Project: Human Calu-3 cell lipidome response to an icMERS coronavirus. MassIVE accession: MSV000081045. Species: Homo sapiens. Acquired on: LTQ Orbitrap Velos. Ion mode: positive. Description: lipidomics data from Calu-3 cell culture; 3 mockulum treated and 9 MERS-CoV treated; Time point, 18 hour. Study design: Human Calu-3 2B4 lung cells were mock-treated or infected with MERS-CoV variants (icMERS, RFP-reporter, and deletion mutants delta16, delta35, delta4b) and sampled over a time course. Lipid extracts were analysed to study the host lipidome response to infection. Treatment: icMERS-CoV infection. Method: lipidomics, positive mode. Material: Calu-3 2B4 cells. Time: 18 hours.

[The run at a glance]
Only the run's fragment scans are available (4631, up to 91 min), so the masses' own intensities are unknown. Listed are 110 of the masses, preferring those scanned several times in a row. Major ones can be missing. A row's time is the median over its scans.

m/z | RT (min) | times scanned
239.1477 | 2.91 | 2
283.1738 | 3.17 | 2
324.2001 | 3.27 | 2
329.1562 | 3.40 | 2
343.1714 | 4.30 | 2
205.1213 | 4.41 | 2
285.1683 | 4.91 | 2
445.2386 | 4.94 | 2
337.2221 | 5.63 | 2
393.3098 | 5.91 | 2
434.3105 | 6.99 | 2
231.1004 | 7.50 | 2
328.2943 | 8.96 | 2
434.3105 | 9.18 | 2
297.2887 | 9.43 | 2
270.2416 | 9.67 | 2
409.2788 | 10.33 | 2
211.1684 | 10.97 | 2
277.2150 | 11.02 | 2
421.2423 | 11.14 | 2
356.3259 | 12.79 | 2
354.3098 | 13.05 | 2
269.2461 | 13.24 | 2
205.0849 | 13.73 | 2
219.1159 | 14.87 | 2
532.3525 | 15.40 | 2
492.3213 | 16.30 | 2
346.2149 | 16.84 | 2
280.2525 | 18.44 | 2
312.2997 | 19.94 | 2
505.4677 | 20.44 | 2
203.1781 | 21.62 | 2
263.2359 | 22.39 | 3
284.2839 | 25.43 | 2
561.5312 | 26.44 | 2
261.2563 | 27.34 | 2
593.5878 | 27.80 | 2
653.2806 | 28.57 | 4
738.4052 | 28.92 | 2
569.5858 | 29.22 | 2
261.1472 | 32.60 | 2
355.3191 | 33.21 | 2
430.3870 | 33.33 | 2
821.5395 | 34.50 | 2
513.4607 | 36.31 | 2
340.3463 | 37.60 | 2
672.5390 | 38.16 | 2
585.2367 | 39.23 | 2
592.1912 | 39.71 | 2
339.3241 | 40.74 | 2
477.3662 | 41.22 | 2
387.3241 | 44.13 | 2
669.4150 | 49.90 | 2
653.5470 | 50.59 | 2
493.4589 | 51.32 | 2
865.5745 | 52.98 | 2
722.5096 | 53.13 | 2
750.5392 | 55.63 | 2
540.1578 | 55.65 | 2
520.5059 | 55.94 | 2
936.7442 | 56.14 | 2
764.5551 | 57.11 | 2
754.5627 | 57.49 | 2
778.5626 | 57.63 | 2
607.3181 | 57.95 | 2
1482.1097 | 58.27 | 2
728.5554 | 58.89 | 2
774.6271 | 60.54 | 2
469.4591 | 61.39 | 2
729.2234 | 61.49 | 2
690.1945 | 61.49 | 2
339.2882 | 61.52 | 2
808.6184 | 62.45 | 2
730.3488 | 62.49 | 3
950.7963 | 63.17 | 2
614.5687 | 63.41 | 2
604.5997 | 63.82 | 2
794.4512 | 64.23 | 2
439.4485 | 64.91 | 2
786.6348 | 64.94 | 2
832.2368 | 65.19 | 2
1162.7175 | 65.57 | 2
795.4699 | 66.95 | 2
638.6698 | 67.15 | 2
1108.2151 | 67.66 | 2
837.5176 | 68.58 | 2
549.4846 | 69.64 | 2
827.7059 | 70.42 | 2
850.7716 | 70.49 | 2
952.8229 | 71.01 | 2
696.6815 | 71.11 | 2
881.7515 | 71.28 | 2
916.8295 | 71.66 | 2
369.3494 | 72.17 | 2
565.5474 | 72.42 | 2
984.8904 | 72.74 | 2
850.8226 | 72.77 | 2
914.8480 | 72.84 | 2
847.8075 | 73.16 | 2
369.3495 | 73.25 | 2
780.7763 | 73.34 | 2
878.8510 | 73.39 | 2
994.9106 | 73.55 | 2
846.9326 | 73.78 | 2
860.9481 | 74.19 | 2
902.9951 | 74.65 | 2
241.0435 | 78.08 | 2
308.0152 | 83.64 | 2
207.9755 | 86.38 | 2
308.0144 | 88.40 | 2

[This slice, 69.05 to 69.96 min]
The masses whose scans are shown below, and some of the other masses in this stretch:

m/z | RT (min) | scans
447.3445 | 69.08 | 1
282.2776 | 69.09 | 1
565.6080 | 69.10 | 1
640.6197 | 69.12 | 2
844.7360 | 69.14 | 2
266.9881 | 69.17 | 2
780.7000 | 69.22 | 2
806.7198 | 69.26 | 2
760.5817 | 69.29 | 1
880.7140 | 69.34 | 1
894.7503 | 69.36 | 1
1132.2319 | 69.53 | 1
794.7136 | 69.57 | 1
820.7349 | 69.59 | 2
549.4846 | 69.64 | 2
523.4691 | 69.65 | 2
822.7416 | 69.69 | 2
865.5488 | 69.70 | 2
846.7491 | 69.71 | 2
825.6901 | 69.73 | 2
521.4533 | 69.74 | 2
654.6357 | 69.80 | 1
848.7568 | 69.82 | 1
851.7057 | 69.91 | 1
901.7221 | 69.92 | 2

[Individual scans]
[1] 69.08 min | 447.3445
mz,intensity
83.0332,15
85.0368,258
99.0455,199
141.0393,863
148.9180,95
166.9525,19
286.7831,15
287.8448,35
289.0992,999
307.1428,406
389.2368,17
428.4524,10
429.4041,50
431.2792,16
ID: The ion is C28H47O4+. A better scan would help confirm this. Some main peaks are unassigned, so the spectrum may be mixed.

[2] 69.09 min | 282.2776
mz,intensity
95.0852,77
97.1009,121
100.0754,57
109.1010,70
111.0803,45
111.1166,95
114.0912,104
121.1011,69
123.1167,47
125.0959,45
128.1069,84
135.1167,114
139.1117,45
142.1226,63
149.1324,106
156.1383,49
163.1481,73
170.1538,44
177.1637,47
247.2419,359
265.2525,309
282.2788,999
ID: FA 18:1 amide, C18H35NO, [M+H]+ (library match).
Assigned peaks: 95.0852: C7H11+ | 97.1009: C7H13+ | 100.0754: C5H10NO+ | 109.1010: C8H13+ | 111.0803: C7H11O+ | 111.1166: C8H15+ | 114.0912: C6H12NO+ | 121.1011: C9H13+ | 123.1167: C9H15+ | 125.0959: C8H13O+ | 128.1069: C7H14NO+ | 135.1167: C10H15+ | 139.1117: C9H15O+ | 142.1226: C8H16NO+ | 149.1324: C11H17+ | 156.1383: C9H18NO+ | 170.1538: C10H20NO+ | 247.2419: C18H31+ (loss of H2O + NH3) | 265.2525: C18H33O+ (loss of NH3) | 282.2788: C18H36NO+ precursor

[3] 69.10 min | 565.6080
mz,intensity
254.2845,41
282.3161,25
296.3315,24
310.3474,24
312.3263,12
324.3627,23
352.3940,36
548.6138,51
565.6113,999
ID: The ion is C38H78NO+. What was isolated is the M+1 isotope of that ion. Confidence 0.96.

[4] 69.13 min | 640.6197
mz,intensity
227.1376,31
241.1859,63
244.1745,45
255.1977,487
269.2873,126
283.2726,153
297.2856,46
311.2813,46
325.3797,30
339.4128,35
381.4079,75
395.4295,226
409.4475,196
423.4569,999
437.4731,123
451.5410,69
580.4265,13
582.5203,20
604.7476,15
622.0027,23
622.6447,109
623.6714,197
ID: Tentative composition C40H82NO4+.

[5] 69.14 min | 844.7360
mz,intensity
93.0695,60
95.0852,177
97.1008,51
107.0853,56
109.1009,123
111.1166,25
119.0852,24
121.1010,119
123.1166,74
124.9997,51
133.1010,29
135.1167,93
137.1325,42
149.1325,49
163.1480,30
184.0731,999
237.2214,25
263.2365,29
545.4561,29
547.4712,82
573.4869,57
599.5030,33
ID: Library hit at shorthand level: TG 50:4 | C53H94O6 | [M+NH4]+.
Assigned peaks: 93.0695: C7H9+ | 95.0852: C7H11+ | 97.1008: C7H13+ | 107.0853: C8H11+ | 109.1009: C8H13+ | 111.1166: C8H15+ | 119.0852: C9H11+ | 121.1010: C9H13+ | 123.1166: C9H15+ | 133.1010: C10H13+ | 135.1167: C10H15+ | 137.1325: C10H17+ | 149.1325: C11H17+ | 163.1480: C12H19+ | 237.2214: C16H29O+ | 263.2365: C18H31O+ | 545.4561: C35H61O4+ | 547.4712: C35H63O4+ | 573.4869: C37H65O4+ | 599.5030: C39H67O4+

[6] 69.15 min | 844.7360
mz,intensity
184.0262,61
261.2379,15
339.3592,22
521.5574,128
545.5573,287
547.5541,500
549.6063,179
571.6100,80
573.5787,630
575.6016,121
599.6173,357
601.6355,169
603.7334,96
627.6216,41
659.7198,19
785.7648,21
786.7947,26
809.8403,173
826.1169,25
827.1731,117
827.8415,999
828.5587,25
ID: Tentative composition C53H98NO6+. A better scan would help confirm this.

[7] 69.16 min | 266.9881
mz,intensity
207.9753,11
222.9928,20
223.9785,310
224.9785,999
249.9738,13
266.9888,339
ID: Reads as inorganic or metal-containing ion. Confidence 0.80.

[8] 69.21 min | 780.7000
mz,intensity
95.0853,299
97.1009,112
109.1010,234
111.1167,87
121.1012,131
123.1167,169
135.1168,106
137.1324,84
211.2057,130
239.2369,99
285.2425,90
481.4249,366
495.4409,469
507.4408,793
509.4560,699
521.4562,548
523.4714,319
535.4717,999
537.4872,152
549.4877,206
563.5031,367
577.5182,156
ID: triacylglycerol; TG 45:1; C48H90O6; [M+NH4]+.
Assigned peaks: 95.0853: C7H11+ | 97.1009: C7H13+ | 109.1010: C8H13+ | 111.1167: C8H15+ | 121.1012: C9H13+ | 123.1167: C9H15+ | 135.1168: C10H15+ | 137.1324: C10H17+ | 211.2057: C14H27O+ | 239.2369: C16H31O+ | 285.2425: C17H33O3+ | 481.4249: C30H57O4+ | 495.4409: C31H59O4+ | 507.4408: C32H59O4+ | 509.4560: C32H61O4+ | 521.4562: C33H61O4+ | 523.4714: C33H63O4+ | 535.4717: C34H63O4+ | 537.4872: C34H65O4+ | 549.4877: C35H65O4+ | 563.5031: C36H67O4+ | 577.5182: C37H69O4+

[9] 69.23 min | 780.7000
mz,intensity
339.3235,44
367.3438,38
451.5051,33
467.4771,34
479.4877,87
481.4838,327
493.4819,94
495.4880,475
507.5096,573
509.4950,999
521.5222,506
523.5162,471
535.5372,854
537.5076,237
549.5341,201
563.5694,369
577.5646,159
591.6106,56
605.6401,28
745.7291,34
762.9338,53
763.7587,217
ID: Tentative composition C48H94NO6+. A better scan would help confirm this.

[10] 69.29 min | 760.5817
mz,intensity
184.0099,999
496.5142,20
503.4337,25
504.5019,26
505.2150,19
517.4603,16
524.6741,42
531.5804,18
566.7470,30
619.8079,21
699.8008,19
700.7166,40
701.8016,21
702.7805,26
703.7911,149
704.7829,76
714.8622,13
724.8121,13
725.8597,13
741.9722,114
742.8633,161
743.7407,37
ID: Tentative composition C42H83NO8P+.

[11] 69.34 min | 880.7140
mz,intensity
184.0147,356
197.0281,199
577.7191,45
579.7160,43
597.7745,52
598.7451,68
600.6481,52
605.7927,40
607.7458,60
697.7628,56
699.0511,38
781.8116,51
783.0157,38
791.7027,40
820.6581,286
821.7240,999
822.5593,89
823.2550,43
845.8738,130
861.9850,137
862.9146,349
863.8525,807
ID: Tentative composition C52H99NO7P+. A better scan would help confirm this.

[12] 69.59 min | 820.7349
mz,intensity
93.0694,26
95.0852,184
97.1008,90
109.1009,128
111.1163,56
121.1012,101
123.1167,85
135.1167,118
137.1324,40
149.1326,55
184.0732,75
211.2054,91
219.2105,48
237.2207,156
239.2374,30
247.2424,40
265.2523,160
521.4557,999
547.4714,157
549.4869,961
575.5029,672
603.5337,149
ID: triacylglycerol; TG 48:2; C51H94O6; [M+NH4]+.
Assigned peaks: 95.0852: C7H11+ | 97.1008: C7H13+ | 109.1009: C8H13+ | 111.1163: C8H15+ | 121.1012: C9H13+ | 123.1167: C9H15+ | 135.1167: C10H15+ | 137.1324: C10H17+ | 149.1326: C11H17+ | 211.2054: C14H27O+ | 219.2105: C16H27+ | 237.2207: C16H29O+ | 265.2523: C18H33O+ | 521.4557: C33H61O4+ | 547.4714: C35H63O4+ | 549.4869: C35H65O4+ | 575.5029: C37H67O4+ | 603.5337: C39H71O4+

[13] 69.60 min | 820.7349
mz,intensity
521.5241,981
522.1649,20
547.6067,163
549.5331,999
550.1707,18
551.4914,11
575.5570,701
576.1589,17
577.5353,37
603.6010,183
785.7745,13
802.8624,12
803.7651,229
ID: The ion is C51H98NO6+. A better scan would help confirm this.

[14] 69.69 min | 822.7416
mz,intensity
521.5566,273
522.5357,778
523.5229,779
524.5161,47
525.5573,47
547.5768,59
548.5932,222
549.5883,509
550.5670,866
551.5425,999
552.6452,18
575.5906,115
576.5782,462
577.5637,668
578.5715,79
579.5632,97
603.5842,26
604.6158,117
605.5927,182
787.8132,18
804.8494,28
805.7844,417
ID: Tentative composition C51H98NO6+. What was isolated is the M+2 isotope of that ion.

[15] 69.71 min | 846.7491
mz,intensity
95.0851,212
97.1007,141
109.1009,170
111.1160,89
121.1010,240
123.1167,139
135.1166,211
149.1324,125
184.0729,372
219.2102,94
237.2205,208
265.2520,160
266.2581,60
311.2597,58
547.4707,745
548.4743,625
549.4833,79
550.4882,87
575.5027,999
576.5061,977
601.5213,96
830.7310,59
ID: [M+NH4]+ of TG 50:3, C53H96O6 (rule-based lipid annotation).
Assigned peaks: 95.0851: C7H11+ | 97.1007: C7H13+ | 109.1009: C8H13+ | 111.1160: C8H15+ | 121.1010: C9H13+ | 123.1167: C9H15+ | 135.1166: C10H15+ | 149.1324: C11H17+ | 219.2102: C16H27+ | 237.2205: C16H29O+ | 265.2520: C18H33O+ | 547.4707: C35H63O4+ | 575.5027: C37H67O4+

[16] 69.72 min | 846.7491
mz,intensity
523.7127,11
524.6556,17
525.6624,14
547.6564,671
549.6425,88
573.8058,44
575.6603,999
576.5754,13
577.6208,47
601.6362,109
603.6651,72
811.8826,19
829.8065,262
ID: The ion is C53H100NO6+. A better scan would help confirm this.

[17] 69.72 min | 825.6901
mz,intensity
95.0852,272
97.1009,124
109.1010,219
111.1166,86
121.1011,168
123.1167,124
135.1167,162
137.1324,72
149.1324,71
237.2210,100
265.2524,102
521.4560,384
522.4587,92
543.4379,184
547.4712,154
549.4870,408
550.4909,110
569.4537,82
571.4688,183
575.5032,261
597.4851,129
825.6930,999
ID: C51H94NaO6+; most likely C51H94O6 as [M+Na]+. No structure assigned. Confidence 0.89.
Assigned peaks: 95.0852: C7H11+ | 97.1009: C7H13+ | 109.1010: C8H13+ | 111.1166: C8H15+ | 121.1011: C9H13+ | 123.1167: C9H15+ | 135.1167: C10H15+ | 137.1324: C10H17+ | 149.1324: C11H17+ | 237.2210: C16H29O+ | 265.2524: C18H33O+ | 521.4560: C33H61O4+ | 543.4379: C33H60NaO4+ | 549.4870: C35H65O4+ | 569.4537: C35H62NaO4+ | 571.4688: C35H64NaO4+ | 575.5032: C37H67O4+ | 597.4851: C37H66NaO4+ | 825.6930: C51H94NaO6+ precursor

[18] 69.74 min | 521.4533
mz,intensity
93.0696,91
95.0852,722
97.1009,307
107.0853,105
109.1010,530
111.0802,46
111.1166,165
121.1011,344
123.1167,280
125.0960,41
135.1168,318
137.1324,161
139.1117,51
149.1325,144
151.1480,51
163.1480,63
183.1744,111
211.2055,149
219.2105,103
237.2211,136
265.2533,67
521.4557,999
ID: The ion is C33H61O4+. Confidence 1.00. Likely class: Glycerolipids.
Assigned peaks: 93.0696: C7H9+ | 95.0852: C7H11+ | 97.1009: C7H13+ | 107.0853: C8H11+ | 109.1010: C8H13+ | 111.0802: C7H11O+ | 111.1166: C8H15+ | 121.1011: C9H13+ | 123.1167: C9H15+ | 125.0960: C8H13O+ | 135.1168: C10H15+ | 137.1324: C10H17+ | 139.1117: C9H15O+ | 149.1325: C11H17+ | 151.1480: C11H19+ | 163.1480: C12H19+ | 183.1744: C12H23O+ | 211.2055: C14H27O+ | 219.2105: C16H27+ | 237.2211: C16H29O+ | 265.2533: C18H33O+ | 521.4557: C33H61O4+ precursor

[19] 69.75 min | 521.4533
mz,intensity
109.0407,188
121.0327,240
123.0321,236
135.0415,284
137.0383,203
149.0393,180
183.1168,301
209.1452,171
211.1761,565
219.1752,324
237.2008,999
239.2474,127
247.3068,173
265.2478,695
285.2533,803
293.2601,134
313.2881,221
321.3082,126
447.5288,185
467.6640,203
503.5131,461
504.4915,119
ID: The ion is C33H61O4+. A better scan would help confirm this.

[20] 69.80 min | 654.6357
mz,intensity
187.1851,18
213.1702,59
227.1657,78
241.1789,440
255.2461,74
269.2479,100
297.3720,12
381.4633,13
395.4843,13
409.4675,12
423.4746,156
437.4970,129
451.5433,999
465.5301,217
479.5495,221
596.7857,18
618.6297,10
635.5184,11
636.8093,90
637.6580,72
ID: Tentative composition C41H84NO4+.

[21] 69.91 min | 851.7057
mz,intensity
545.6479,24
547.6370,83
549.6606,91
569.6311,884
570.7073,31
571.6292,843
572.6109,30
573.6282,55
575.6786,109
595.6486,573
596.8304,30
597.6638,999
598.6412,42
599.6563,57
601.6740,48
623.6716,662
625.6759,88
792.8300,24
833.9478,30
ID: Tentative composition C53H96NaO6+. A better scan would help confirm this.

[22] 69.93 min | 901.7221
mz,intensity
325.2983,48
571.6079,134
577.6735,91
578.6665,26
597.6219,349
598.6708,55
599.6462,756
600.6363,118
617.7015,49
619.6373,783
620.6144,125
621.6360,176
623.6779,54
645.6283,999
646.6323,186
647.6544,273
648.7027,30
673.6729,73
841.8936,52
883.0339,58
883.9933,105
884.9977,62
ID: Tentative composition C57H98NaO6+.
Assigned peaks: 619.6373: C42H83O2+

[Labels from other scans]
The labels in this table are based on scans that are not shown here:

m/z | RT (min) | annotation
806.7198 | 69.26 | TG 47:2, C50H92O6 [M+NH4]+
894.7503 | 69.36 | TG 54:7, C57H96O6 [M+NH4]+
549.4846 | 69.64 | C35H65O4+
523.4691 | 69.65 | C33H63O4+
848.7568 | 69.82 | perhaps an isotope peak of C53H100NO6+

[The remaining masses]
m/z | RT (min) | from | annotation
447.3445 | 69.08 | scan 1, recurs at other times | probably C28H47O4+ (the spectrum may be mixed) (perhaps background, or a peak's tail)
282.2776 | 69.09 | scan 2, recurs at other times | putatively FA 18:1 amide, C18H35NO [M+H]+, usually a lab contaminant (perhaps background, or a peak's tail)
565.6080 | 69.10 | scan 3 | perhaps an isotope peak of C38H78NO+
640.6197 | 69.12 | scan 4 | tentatively C40H82NO4+
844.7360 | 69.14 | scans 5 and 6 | putatively TG 50:4, C53H94O6 [M+NH4]+
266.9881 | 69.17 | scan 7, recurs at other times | probably an inorganic or metal-containing ion (perhaps background, or a peak's tail)
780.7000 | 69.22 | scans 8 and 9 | TG 45:1, C48H90O6 [M+NH4]+
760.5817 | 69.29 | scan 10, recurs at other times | tentatively C42H83NO8P+ (perhaps background, or a peak's tail)
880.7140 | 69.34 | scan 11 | tentatively C52H99NO7P+
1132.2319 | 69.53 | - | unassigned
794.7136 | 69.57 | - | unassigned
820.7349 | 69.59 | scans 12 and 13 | TG 48:2, C51H94O6 [M+NH4]+
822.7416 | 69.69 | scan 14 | perhaps an isotope peak of C51H98NO6+
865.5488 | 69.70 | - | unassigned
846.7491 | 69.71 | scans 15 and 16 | TG 50:3, C53H96O6 [M+NH4]+
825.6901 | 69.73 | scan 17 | probably C51H94O6 [M+Na]+
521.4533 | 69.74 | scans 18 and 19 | C33H61O4+
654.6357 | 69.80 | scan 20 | tentatively C41H84NO4+
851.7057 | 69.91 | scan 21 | tentatively C53H96NaO6+
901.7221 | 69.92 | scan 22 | tentatively C57H98NaO6+